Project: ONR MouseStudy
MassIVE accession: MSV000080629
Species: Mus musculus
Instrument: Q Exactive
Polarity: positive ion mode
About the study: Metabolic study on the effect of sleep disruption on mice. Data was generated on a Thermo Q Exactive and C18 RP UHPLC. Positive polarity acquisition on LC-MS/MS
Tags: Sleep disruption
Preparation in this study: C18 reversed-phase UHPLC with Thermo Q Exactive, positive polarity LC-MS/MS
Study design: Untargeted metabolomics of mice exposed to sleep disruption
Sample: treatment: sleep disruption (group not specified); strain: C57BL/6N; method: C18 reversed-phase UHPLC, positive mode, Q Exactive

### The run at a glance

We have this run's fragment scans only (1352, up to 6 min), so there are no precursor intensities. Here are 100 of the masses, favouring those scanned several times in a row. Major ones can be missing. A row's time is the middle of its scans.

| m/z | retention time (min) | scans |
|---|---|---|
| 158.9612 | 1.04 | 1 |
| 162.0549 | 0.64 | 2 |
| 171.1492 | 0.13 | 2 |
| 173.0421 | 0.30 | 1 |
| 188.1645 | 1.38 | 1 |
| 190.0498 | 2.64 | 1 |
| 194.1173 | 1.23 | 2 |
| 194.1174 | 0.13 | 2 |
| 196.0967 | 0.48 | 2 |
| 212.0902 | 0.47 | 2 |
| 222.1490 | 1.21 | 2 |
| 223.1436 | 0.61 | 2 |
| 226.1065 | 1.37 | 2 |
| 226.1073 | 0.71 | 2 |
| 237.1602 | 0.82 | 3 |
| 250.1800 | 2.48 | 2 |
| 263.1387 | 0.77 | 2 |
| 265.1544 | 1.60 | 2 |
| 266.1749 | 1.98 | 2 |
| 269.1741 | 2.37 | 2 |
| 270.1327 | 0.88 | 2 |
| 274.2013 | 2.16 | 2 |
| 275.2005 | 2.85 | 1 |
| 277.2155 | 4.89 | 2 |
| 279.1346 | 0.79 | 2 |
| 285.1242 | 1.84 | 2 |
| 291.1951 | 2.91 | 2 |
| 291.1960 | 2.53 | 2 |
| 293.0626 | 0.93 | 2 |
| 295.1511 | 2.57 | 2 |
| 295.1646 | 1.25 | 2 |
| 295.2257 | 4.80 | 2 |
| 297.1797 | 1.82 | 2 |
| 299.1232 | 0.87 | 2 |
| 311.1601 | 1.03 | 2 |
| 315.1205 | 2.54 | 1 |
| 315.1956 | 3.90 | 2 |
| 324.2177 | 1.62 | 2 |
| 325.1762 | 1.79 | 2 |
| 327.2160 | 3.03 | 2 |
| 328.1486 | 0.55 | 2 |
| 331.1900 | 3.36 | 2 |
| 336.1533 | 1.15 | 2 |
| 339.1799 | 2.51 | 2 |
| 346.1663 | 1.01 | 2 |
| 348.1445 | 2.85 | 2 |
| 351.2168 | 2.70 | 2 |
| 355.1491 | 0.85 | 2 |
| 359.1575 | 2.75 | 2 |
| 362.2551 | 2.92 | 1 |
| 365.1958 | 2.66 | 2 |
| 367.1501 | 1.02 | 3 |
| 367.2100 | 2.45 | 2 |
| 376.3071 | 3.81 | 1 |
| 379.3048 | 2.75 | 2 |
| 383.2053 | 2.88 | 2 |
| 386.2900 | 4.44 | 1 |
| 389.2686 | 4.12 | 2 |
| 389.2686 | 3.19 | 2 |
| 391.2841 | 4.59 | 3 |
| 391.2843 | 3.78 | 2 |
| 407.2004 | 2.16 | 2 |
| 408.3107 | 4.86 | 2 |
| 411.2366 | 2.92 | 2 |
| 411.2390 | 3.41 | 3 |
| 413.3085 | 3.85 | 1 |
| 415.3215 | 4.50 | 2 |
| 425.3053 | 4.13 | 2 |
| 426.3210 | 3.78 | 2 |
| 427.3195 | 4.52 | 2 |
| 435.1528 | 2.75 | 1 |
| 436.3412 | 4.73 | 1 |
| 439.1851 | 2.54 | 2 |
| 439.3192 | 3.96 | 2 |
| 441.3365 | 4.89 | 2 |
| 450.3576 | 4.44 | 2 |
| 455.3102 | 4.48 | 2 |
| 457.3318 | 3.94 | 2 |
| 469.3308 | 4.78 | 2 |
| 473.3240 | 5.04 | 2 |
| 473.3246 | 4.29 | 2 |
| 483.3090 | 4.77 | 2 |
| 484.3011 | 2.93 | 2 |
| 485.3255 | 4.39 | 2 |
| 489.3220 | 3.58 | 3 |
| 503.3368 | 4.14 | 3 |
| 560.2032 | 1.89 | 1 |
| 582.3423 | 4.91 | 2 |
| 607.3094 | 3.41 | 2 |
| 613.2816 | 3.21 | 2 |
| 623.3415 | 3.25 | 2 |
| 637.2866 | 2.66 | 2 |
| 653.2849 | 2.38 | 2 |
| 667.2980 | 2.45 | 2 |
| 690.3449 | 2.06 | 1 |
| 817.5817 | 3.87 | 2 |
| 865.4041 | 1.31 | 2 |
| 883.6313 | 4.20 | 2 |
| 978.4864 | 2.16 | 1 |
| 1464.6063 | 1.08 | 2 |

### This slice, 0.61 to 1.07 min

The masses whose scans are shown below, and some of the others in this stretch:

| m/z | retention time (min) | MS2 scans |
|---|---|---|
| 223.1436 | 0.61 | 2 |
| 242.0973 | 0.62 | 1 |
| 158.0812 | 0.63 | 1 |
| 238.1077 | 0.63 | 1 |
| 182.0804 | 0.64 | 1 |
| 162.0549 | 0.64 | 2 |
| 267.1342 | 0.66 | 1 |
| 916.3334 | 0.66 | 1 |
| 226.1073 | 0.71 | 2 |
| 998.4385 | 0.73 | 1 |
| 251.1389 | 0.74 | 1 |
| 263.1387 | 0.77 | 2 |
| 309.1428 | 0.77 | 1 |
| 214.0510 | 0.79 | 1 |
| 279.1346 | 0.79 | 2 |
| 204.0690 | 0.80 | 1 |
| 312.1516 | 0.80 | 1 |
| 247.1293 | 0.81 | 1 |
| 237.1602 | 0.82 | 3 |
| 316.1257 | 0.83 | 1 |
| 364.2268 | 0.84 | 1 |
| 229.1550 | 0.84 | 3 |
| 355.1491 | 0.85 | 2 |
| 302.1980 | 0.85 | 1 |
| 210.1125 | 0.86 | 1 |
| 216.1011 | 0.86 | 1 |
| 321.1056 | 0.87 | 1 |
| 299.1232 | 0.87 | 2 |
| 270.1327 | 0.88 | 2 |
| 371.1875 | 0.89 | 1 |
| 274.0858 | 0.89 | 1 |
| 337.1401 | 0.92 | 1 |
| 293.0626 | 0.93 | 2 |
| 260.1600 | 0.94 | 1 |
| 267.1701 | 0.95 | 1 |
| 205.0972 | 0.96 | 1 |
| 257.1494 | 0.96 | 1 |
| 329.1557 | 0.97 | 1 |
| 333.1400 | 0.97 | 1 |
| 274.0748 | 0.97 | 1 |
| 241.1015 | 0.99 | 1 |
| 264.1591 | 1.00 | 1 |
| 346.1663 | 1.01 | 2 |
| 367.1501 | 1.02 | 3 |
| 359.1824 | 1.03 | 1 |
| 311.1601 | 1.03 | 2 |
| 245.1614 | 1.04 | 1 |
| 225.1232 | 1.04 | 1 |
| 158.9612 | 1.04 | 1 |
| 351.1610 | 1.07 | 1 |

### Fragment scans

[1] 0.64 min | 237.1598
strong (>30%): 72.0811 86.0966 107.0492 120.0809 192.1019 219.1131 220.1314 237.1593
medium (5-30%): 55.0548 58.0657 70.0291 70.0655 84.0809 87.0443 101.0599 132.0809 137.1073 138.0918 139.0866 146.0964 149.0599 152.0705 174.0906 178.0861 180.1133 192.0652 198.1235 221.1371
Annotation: C13H21N2O2+; most likely C13H20N2O2 as [M+H]+. No structure assigned.
Possible structures for C13H20N2O2 [M+H]+ (probability):
- N-(4-aminobutyl)-3-(2-hydroxyphenyl)propanamide, NCCCCNC(=O)CCc1ccccc1O, p=11%
- N-(4-aminobutyl)-3-(4-hydroxyphenyl)propanimidic acid, NCCCCNC(=O)CCc1ccc(O)cc1, p=9%
- NCCCCNC(Cc1ccccc1)C(=O)O (in silico), p=6%
- other, p=74%
Peak assignments:
- 55.0548 C4H7+
- 58.0657 C3H8N+
- 70.0291 C3H4NO+
- 70.0655 C4H8N+
- 72.0811 C4H10N+
- 84.0809 C5H10N+
- 86.0966 C5H12N+
- 87.0443 C4H7O2+
- 101.0599 C5H9O2+
- 107.0492 C7H7O+
- 120.0809 C8H10N+
- 132.0809 C9H10N+
- 137.1073 C8H13N2+
- 138.0918 C8H12NO+ loss of C5H9NO
- 139.0866 C7H11N2O+ loss of C6H10O
- 146.0964 C10H12N+ loss of C3H9NO2
- 149.0599 C9H9O2+ loss of C4H12N2
- 152.0705 C8H10NO2+ loss of C5H11N
- 174.0906 C11H12NO+
- 178.0861 C10H12NO2+ loss of C3H9N
- 192.1019 C11H14NO2+ loss of C2H7N
- 237.1593 C13H21N2O2+ precursor

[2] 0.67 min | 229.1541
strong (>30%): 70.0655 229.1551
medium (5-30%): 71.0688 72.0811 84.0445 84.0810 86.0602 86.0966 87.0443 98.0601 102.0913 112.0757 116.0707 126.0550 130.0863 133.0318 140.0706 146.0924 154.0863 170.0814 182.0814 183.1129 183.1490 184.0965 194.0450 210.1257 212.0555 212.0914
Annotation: C11H21N2O3+; most likely C11H20N2O3 as [M+H]+. No structure assigned. Class: Carboxylic acids and derivatives.
Peak assignments:
- 70.0655 C4H8N+
- 72.0811 C4H10N+
- 84.0445 C4H6NO+
- 84.0810 C5H10N+
- 86.0602 C4H8NO+
- 86.0966 C5H12N+
- 87.0443 C4H7O2+
- 98.0601 C5H8NO+
- 102.0913 C5H12NO+
- 112.0757 C6H10NO+
- 116.0707 C5H10NO2+
- 126.0550 C6H8NO2+
- 130.0863 C6H12NO2+ loss of C5H9NO
- 140.0706 C7H10NO2+ loss of C4H11NO
- 154.0863 C8H12NO2+ loss of C3H9NO
- 170.0814 C8H12NO3+ loss of C3H9N
- 183.1129 C9H15N2O2+ loss of C2H6O
- 183.1490 C10H19N2O+ loss of CH2O2
- 184.0965 C9H14NO3+ loss of C2H7N
- 229.1551 C11H21N2O3+ precursor

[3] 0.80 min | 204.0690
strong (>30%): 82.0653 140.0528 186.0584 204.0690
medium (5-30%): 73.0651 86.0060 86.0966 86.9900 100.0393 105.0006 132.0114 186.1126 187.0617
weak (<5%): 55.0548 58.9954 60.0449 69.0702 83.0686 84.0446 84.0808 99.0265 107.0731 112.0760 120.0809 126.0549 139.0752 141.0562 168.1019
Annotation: Ion formula C8H14NO3S+; adduct and structure open.
Peak assignments:
- 73.0651 C4H9O+
- 82.0653 C5H8N+
- 84.0808 C5H10N+
- 86.0060 C3H4NS+
- 86.0966 C5H12N+
- 86.9900 C3H3OS+
- 100.0393 C4H6NO2+
- 105.0006 C3H5O2S+ loss of C5H9NO
- 132.0114 C4H6NO2S+ loss of C4H8O
- 140.0528 C7H10NS+ loss of CH2O2 + H2O
- 186.0584 C8H12NO2S+ loss of H2O
- 204.0690 C8H14NO3S+ precursor

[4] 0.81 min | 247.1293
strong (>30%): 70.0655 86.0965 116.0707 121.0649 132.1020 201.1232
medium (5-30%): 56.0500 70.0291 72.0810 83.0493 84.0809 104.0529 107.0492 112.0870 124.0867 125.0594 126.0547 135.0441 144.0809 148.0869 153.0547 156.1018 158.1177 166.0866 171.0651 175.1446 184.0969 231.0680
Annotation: C10H19N2O5+; most likely C10H18N2O5 as [M+H]+. No structure assigned.
Possible structures for C10H18N2O5 [M+H]+ (probability):
- Asp-Ile, CCC(C)C(NC(=O)C(N)CC(=O)O)C(=O)O, p=10%
- aspartylleucine, CC(C)CC(NC(=O)C(N)CC(=O)O)C(=O)O, p=6%
- other, p=84%
Peak assignments:
- 56.0500 C3H6N+
- 70.0291 C3H4NO+
- 70.0655 C4H8N+
- 72.0810 C4H10N+
- 83.0493 C5H7O+
- 84.0809 C5H10N+
- 86.0965 C5H12N+
- 107.0492 C7H7O+
- 116.0707 C5H10NO2+
- 121.0649 C8H9O+
- 125.0594 C7H9O2+
- 126.0547 C6H8NO2+
- 132.1020 C6H14NO2+
- 135.0441 C8H7O2+
- 153.0547 C8H9O3+
- 156.1018 C8H14NO2+ loss of C2H5NO3
- 158.1177 C8H16NO2+ loss of C2H3NO3
- 166.0866 C9H12NO2+
- 171.0651 C8H11O4+ loss of C2H8N2O
- 175.1446 C8H19N2O2+ loss of C2O3
- 184.0969 C9H14NO3+ loss of CH5NO2
- 201.1232 C9H17N2O3+ loss of CH2O2

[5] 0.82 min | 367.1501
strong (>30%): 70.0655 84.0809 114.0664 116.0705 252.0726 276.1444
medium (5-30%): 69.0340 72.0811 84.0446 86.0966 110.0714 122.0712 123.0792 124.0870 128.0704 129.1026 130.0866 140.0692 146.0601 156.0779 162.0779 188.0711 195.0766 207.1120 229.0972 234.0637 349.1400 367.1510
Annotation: C17H23N2O7+; most likely C17H22N2O7 as [M+H]+. No structure assigned.
Peak assignments:
- 69.0340 C4H5O+
- 70.0655 C4H8N+
- 72.0811 C4H10N+
- 84.0446 C4H6NO+
- 84.0809 C5H10N+
- 86.0966 C5H12N+
- 116.0705 C5H10NO2+
- 128.0704 C6H10NO2+
- 129.1026 C6H13N2O+
- 130.0866 C6H12NO2+
- 146.0601 C9H8NO+
- 188.0711 C11H10NO2+
- 195.0766 C9H11N2O3+
- 207.1120 C11H15N2O2+
- 229.0972 C13H13N2O2+
- 234.0637 C11H10N2O4+•
- 252.0726 C11H12N2O5+•
- 349.1400 C17H21N2O6+ loss of H2O
- 367.1510 C17H23N2O7+ precursor

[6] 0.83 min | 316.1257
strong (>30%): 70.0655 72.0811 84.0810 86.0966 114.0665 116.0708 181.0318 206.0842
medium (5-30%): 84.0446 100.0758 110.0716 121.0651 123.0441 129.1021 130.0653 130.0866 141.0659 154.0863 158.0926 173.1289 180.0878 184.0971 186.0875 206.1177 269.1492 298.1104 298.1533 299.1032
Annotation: By mass alone: 141.0659 C6H9N2O2+, 130.0866 C6H12NO2+, 130.0653 C9H8N+, 121.0651 C8H9O+, 116.0708 C5H10NO2+, 86.0966 C5H12N+, 84.0810 C5H10N+, 84.0446 C4H6NO+, 72.0811 C4H10N+, 70.0655 C4H8N+. Formula candidates: C11H18N5O6+ 0.32. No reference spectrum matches.

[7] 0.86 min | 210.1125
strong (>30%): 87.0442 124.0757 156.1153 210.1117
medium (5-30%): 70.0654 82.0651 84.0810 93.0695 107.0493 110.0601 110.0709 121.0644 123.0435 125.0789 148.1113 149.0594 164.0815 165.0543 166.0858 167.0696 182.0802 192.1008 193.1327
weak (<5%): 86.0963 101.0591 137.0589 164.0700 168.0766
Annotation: Ion formula C11H16NO3+; adduct and structure open.
Peak assignments:
- 70.0654 C4H8N+
- 82.0651 C5H8N+
- 84.0810 C5H10N+
- 86.0963 C5H12N+
- 87.0442 C4H7O2+
- 93.0695 C7H9+
- 101.0591 C5H9O2+
- 107.0493 C7H7O+
- 110.0601 C6H8NO+
- 121.0644 C8H9O+ loss of C3H7NO2
- 123.0435 C7H7O2+ loss of C4H9NO
- 124.0757 C7H10NO+ loss of C4H6O2
- 137.0589 C8H9O2+ loss of C3H7NO
- 148.1113 C10H14N+ loss of CH2O3
- 149.0594 C9H9O2+ loss of C2H7NO
- 164.0700 C9H10NO2+ loss of C2H6O
- 165.0543 C9H9O3+ loss of C2H7N
- 166.0858 C9H12NO2+ loss of C2H4O
- 167.0696 C9H11O3+ loss of C2H5N
- 182.0802 C9H12NO3+ loss of C2H4
- 192.1008 C11H14NO2+ loss of H2O
- 210.1117 C11H16NO3+ precursor

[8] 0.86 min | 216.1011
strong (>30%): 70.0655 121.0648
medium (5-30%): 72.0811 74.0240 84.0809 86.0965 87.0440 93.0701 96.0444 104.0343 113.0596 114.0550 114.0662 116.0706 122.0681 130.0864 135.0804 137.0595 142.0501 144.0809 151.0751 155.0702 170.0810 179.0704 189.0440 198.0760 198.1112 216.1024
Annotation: Ion formula C13H14NO2+; adduct and structure open.
Peak assignments:
- 70.0655 C4H8N+
- 74.0240 C2H4NO2+
- 84.0809 C5H10N+
- 87.0440 C4H7O2+
- 93.0701 C7H9+
- 96.0444 C5H6NO+
- 113.0596 C6H9O2+
- 114.0550 C5H8NO2+
- 116.0706 C5H10NO2+
- 121.0648 C8H9O+ loss of C5H5NO
- 135.0804 C9H11O+ loss of C4H3NO
- 137.0595 C8H9O2+ loss of C5H5N
- 144.0809 C10H10N+ loss of C3H4O2
- 151.0751 C9H11O2+ loss of C4H3N
- 216.1024 C13H14NO2+ precursor

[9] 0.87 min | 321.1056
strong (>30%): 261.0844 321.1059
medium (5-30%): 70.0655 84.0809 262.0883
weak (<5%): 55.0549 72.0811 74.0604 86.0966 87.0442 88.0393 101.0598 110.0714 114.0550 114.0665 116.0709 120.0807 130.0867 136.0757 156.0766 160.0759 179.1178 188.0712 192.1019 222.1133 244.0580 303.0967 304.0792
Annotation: Ion formula C13H18N2NaO6+; adduct and structure open. Another ion of the same compound would help confirm this.
Peak assignments:
- 70.0655 C4H8N+
- 72.0811 C4H10N+
- 84.0809 C5H10N+
- 86.0966 C5H12N+
- 116.0709 C5H10NO2+
- 261.0844 C11H14N2NaO4+ loss of C2H4O2
- 321.1059 C13H18N2NaO6+ precursor

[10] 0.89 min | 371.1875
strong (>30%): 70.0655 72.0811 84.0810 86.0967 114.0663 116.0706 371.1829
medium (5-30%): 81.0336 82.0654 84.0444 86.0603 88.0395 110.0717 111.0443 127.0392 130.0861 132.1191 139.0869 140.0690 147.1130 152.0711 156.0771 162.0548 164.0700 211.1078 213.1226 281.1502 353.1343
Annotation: By mass alone: 152.0711 C8H10NO2+, 139.0869 C7H11N2O+, 127.0392 C6H7O3+, 116.0706 C5H10NO2+, 111.0443 C6H7O2+, 88.0395 C3H6NO2+, 86.0967 C5H12N+, 86.0603 C4H8NO+, 84.0810 C5H10N+, 84.0444 C4H6NO+, 82.0654 C5H8N+, 72.0811 C4H10N+, 70.0655 C4H8N+. No confident formula. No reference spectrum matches.

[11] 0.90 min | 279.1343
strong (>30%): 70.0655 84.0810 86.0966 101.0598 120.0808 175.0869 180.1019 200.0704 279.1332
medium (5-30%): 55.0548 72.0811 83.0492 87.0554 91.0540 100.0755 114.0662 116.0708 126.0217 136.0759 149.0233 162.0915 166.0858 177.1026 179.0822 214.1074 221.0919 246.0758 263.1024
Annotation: C14H19N2O4+; most likely C14H18N2O4 as [M+H]+. No structure assigned.
Peak assignments:
- 55.0548 C4H7+
- 70.0655 C4H8N+
- 72.0811 C4H10N+
- 83.0492 C5H7O+
- 84.0810 C5H10N+
- 86.0966 C5H12N+
- 87.0554 C3H7N2O+
- 91.0540 C7H7+
- 100.0755 C5H10NO+
- 101.0598 C5H9O2+
- 116.0708 C5H10NO2+
- 120.0808 C8H10N+
- 136.0759 C8H10NO+
- 149.0233 C8H5O3+
- 162.0915 C10H12NO+
- 166.0858 C9H12NO2+
- 175.0869 C10H11N2O+
- 177.1026 C10H13N2O+
- 179.0822 C9H11N2O2+
- 180.1019 C10H14NO2+ loss of C4H5NO2
- 200.0704 C12H10NO2+
- 214.1074 C10H16NO4+ loss of C4H3N
- 221.0919 C11H13N2O3+ loss of C3H6O
- 263.1024 C13H15N2O4+ loss of CH4
- 279.1332 C14H19N2O4+ precursor

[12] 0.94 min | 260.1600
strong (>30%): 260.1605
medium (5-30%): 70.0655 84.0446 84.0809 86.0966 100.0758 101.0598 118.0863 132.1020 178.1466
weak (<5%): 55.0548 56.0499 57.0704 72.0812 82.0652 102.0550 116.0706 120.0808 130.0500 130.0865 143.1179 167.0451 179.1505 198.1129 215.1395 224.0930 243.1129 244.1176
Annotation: C11H22N3O4+; most likely C11H21N3O4 as [M+H]+. No structure assigned.
Peak assignments:
- 55.0548 C4H7+
- 56.0499 C3H6N+
- 57.0704 C4H9+
- 70.0655 C4H8N+
- 72.0812 C4H10N+
- 82.0652 C5H8N+
- 84.0446 C4H6NO+
- 84.0809 C5H10N+
- 86.0966 C5H12N+
- 100.0758 C5H10NO+
- 101.0598 C5H9O2+
- 102.0550 C4H8NO2+
- 116.0706 C5H10NO2+
- 118.0863 C5H12NO2+
- 120.0808 C8H10N+
- 130.0500 C5H8NO3+
- 130.0865 C6H12NO2+
- 132.1020 C6H14NO2+
- 143.1179 C7H15N2O+
- 198.1129 C10H16NO3+ loss of CH6N2O
- 215.1395 C10H19N2O3+ loss of CH3NO
- 260.1605 C11H22N3O4+ precursor

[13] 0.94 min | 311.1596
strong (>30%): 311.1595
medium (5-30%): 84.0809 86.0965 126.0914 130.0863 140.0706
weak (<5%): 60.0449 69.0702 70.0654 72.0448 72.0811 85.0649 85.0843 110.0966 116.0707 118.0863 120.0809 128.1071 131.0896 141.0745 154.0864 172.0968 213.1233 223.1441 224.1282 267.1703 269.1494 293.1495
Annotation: C15H23N2O5+; most likely C15H22N2O5 as [M+H]+. No structure assigned.
Possible structures for C15H22N2O5 [M+H]+ (probability):
- COc1cn(CCCCC(NC(C)=O)C(=O)O)c(C)cc1=O (in silico), p=7%
- CCc1c(O)c(=O)ccn1CCCCC(NC(C)=O)C(=O)O (in silico), p=3%
- other, p=90%
Peak assignments:
- 60.0449 C2H6NO+
- 69.0702 C5H9+
- 70.0654 C4H8N+
- 72.0448 C3H6NO+
- 84.0809 C5H10N+
- 85.0649 C5H9O+
- 86.0965 C5H12N+
- 110.0966 C7H12N+
- 116.0707 C5H10NO2+
- 118.0863 C5H12NO2+
- 126.0914 C7H12NO+
- 128.1071 C7H14NO+
- 130.0863 C6H12NO2+
- 140.0706 C7H10NO2+
- 154.0864 C8H12NO2+
- 172.0968 C8H14NO3+
- 213.1233 C10H17N2O3+ loss of C5H6O2
- 223.1441 C12H19N2O2+ loss of C3H4O3
- 224.1282 C12H18NO3+ loss of C3H5NO2
- 267.1703 C14H23N2O3+ loss of CO2
- 269.1494 C13H21N2O4+ loss of C2H2O
- 293.1495 C15H21N2O4+ loss of H2O
- 311.1595 C15H23N2O5+ precursor

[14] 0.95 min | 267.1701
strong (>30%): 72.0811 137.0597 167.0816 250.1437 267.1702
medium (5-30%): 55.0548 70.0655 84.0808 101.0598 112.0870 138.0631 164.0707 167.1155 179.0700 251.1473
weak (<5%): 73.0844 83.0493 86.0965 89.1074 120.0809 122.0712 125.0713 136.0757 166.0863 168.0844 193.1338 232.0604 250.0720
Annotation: Ion formula C14H23N2O3+; adduct and structure open. Class: Phenols.
Peak assignments:
- 55.0548 C4H7+
- 70.0655 C4H8N+
- 72.0811 C4H10N+
- 84.0808 C5H10N+
- 86.0965 C5H12N+
- 101.0598 C5H9O2+
- 125.0713 C6H9N2O+
- 137.0597 C8H9O2+
- 164.0707 C9H10NO2+
- 167.0816 C8H11N2O2+
- 179.0700 C10H11O3+ loss of C4H12N2
- 193.1338 C11H17N2O+ loss of C3H6O2
- 250.1437 C14H20NO3+ loss of NH3
- 267.1702 C14H23N2O3+ precursor

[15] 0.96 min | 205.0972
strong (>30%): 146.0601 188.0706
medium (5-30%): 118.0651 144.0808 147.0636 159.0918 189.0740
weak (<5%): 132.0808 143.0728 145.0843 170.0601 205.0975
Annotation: C11H12N2O2, seen as [M+H]+. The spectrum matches Tryptophan, NC(Cc1c[nH]c2ccccc12)C(=O)O (MSI level 2). The isomer O=C(O)CNCc1c[nH]c2ccccc12 fits about as well.
Peak assignments:
- 118.0651 C8H8N+ loss of C3H5NO2
- 132.0808 C9H10N+ loss of C2H3NO2
- 144.0808 C10H10N+ loss of CH3NO2
- 146.0601 C9H8NO+ loss of C2H5NO
- 159.0918 C10H11N2+ loss of CH2O2
- 170.0601 C11H8NO+ loss of H2O + NH3
- 188.0706 C11H10NO2+ loss of NH3
- 205.0975 C11H13N2O2+ precursor

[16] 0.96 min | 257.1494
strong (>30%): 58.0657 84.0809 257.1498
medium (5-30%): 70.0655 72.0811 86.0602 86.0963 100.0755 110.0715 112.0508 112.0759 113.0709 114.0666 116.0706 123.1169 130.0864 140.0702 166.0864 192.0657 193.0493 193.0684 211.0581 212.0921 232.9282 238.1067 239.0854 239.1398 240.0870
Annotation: Ion formula C12H21N2O4+; adduct and structure open. Another ion of the same compound would help confirm this.
Peak assignments:
- 58.0657 C3H8N+
- 70.0655 C4H8N+
- 72.0811 C4H10N+
- 84.0809 C5H10N+
- 86.0602 C4H8NO+
- 86.0963 C5H12N+
- 100.0755 C5H10NO+
- 112.0759 C6H10NO+
- 113.0709 C5H9N2O+
- 116.0706 C5H10NO2+
- 123.1169 C9H15+
- 130.0864 C6H12NO2+
- 140.0702 C7H10NO2+
- 166.0864 C9H12NO2+ loss of C3H9NO2
- 212.0921 C10H14NO4+ loss of C2H7N
- 239.1398 C12H19N2O3+ loss of H2O
- 257.1498 C12H21N2O4+ precursor

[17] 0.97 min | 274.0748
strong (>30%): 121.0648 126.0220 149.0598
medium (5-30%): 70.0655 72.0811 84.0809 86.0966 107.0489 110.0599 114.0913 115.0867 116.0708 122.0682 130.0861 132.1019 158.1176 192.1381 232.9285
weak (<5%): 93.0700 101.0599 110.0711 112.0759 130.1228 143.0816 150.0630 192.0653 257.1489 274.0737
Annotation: C11H16NO5S+; most likely C11H15NO5S as [M+H]+. No structure assigned. Class: Fatty Acyls.
Possible structures for C11H15NO5S [M+H]+ (probability):
- O=C(CCc1cccc(O)c1)NCCS(=O)(=O)O (in silico), p=19%
- other, p=81%
Peak assignments:
- 70.0655 C4H8N+
- 72.0811 C4H10N+
- 84.0809 C5H10N+
- 86.0966 C5H12N+
- 93.0700 C7H9+
- 101.0599 C5H9O2+
- 107.0489 C7H7O+
- 110.0599 C6H8NO+
- 112.0759 C6H10NO+
- 114.0913 C6H12NO+
- 116.0708 C5H10NO2+
- 121.0648 C8H9O+
- 126.0220 C2H8NO3S+
- 130.0861 C6H12NO2+
- 149.0598 C9H9O2+
- 158.1176 C8H16NO2+
- 192.0653 C10H10NO3+
- 274.0737 C11H16NO5S+ precursor

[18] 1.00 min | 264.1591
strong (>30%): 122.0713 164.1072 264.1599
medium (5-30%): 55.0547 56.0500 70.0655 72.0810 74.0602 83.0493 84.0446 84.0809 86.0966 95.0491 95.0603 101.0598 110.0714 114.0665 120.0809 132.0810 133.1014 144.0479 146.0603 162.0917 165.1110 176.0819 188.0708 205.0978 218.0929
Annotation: Ion formula C15H22NO3+; adduct and structure open.
Peak assignments:
- 55.0547 C4H7+
- 56.0500 C3H6N+
- 70.0655 C4H8N+
- 72.0810 C4H10N+
- 74.0602 C3H8NO+
- 83.0493 C5H7O+
- 84.0446 C4H6NO+
- 84.0809 C5H10N+
- 86.0966 C5H12N+
- 95.0491 C6H7O+
- 101.0598 C5H9O2+
- 120.0809 C8H10N+
- 132.0810 C9H10N+
- 146.0603 C9H8NO+
- 162.0917 C10H12NO+
- 164.1072 C10H14NO+
- 264.1599 C15H22NO3+ precursor

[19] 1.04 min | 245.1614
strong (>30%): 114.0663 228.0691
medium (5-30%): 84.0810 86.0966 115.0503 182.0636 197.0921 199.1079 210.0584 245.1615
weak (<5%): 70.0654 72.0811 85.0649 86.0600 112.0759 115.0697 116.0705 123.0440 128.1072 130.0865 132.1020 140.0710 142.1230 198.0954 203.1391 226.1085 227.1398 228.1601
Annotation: C10H21N4O3+; most likely C10H20N4O3 as [M+H]+. No structure assigned.
Possible structures for C10H20N4O3 [M+H]+ (probability):
- CCC(C)C(NC(=O)CN(C)C(=N)N)C(=O)O, p=16%
- CC(C)CC(NC(=O)CN(C)C(=N)N)C(=O)O, p=11%
- other, p=73%
Peak assignments:
- 72.0811 C4H10N+
- 84.0810 C5H10N+
- 86.0966 C5H12N+
- 114.0663 C4H8N3O+
- 115.0503 C4H7N2O2+
- 132.1020 C6H14NO2+
- 199.1079 C9H15N2O3+ loss of CH6N2
- 245.1615 C10H21N4O3+ precursor

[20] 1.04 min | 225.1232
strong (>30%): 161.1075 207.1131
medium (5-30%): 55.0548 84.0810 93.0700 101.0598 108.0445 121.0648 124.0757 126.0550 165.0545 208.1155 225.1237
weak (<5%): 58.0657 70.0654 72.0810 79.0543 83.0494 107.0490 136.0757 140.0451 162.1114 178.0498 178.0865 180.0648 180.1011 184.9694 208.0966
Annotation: C11H17N2O3+; most likely C11H16N2O3 as [M+H]+. No structure assigned.
Peak assignments:
- 55.0548 C4H7+
- 70.0654 C4H8N+
- 83.0494 C5H7O+
- 84.0810 C5H10N+
- 93.0700 C7H9+
- 101.0598 C5H9O2+
- 108.0445 C6H6NO+
- 121.0648 C8H9O+
- 124.0757 C7H10NO+
- 126.0550 C6H8NO2+ loss of C5H9NO
- 161.1075 C10H13N2+ loss of CH2O2 + H2O
- 165.0545 C9H9O3+ loss of C2H8N2
- 180.0648 C9H10NO3+ loss of C2H7N
- 207.1131 C11H15N2O2+ loss of H2O
- 208.0966 C11H14NO3+ loss of NH3
- 225.1237 C11H17N2O3+ precursor

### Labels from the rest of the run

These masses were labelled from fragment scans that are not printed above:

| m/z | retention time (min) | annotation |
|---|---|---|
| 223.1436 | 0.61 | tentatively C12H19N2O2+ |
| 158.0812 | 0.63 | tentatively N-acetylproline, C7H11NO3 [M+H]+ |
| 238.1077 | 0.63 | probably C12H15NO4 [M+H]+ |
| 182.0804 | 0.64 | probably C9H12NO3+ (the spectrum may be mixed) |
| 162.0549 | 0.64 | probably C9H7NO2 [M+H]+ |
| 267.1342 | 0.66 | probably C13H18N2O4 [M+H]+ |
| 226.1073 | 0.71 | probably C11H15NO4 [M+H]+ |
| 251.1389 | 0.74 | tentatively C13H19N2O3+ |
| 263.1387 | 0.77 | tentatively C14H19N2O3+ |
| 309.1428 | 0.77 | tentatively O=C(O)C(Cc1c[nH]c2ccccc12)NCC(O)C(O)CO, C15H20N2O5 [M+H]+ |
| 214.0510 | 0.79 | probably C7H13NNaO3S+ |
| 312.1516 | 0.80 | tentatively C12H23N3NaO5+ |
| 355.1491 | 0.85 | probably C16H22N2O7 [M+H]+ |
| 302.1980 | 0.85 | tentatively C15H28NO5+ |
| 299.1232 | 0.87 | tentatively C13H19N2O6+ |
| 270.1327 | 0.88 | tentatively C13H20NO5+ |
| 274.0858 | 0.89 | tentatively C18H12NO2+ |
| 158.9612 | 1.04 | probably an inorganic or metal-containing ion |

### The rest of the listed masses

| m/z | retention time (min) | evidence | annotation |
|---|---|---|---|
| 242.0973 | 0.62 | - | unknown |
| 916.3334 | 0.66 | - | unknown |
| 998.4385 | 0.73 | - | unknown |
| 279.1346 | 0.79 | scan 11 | probably C14H18N2O4 [M+H]+ |
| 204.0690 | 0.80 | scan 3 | C8H14NO3S+ |
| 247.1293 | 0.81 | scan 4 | probably C10H18N2O5 [M+H]+ |
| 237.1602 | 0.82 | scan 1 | probably C13H20N2O2 [M+H]+ |
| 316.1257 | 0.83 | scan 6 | unknown |
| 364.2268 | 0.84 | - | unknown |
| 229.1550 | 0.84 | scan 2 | probably C11H20N2O3 [M+H]+ |
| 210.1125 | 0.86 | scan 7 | C11H16NO3+ |
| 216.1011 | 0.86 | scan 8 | C13H14NO2+ |
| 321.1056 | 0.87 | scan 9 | probably C13H18N2NaO6+ |
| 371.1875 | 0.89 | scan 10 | unknown |
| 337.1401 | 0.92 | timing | probably [M+H-H2O]+ of the molecule that gives 355.1491 (C16H22N2O7) |
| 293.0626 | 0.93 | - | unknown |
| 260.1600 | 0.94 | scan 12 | probably C11H21N3O4 [M+H]+ |
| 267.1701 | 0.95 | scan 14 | C14H23N2O3+ |
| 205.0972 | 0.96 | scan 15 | putatively Tryptophan or an isomer, C11H12N2O2 [M+H]+ |
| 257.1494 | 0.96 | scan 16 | probably C12H21N2O4+ |
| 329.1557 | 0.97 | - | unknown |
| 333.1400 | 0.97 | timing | probably [M+Na]+ of the molecule that gives 311.1601 (C15H22N2O5) |
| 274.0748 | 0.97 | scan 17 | probably C11H15NO5S [M+H]+ |
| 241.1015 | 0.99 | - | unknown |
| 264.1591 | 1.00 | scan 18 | C15H22NO3+ |
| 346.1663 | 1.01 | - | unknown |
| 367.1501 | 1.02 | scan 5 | probably C17H22N2O7 [M+H]+ |
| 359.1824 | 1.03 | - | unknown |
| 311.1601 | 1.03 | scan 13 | probably C15H22N2O5 [M+H]+ |
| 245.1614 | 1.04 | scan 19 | probably C10H20N4O3 [M+H]+ |
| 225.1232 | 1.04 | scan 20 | probably C11H16N2O3 [M+H]+ |
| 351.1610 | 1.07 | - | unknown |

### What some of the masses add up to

- At 0.85 min, 2 masses probably come from one molecule, C16H22N2O7: 355.1491 [M+H]+ and 337.1401 [M+H-H2O]+.
- At 1.03 min, 2 masses probably come from one molecule, C15H22N2O5: 311.1601 [M+H]+ and 333.1400 [M+Na]+.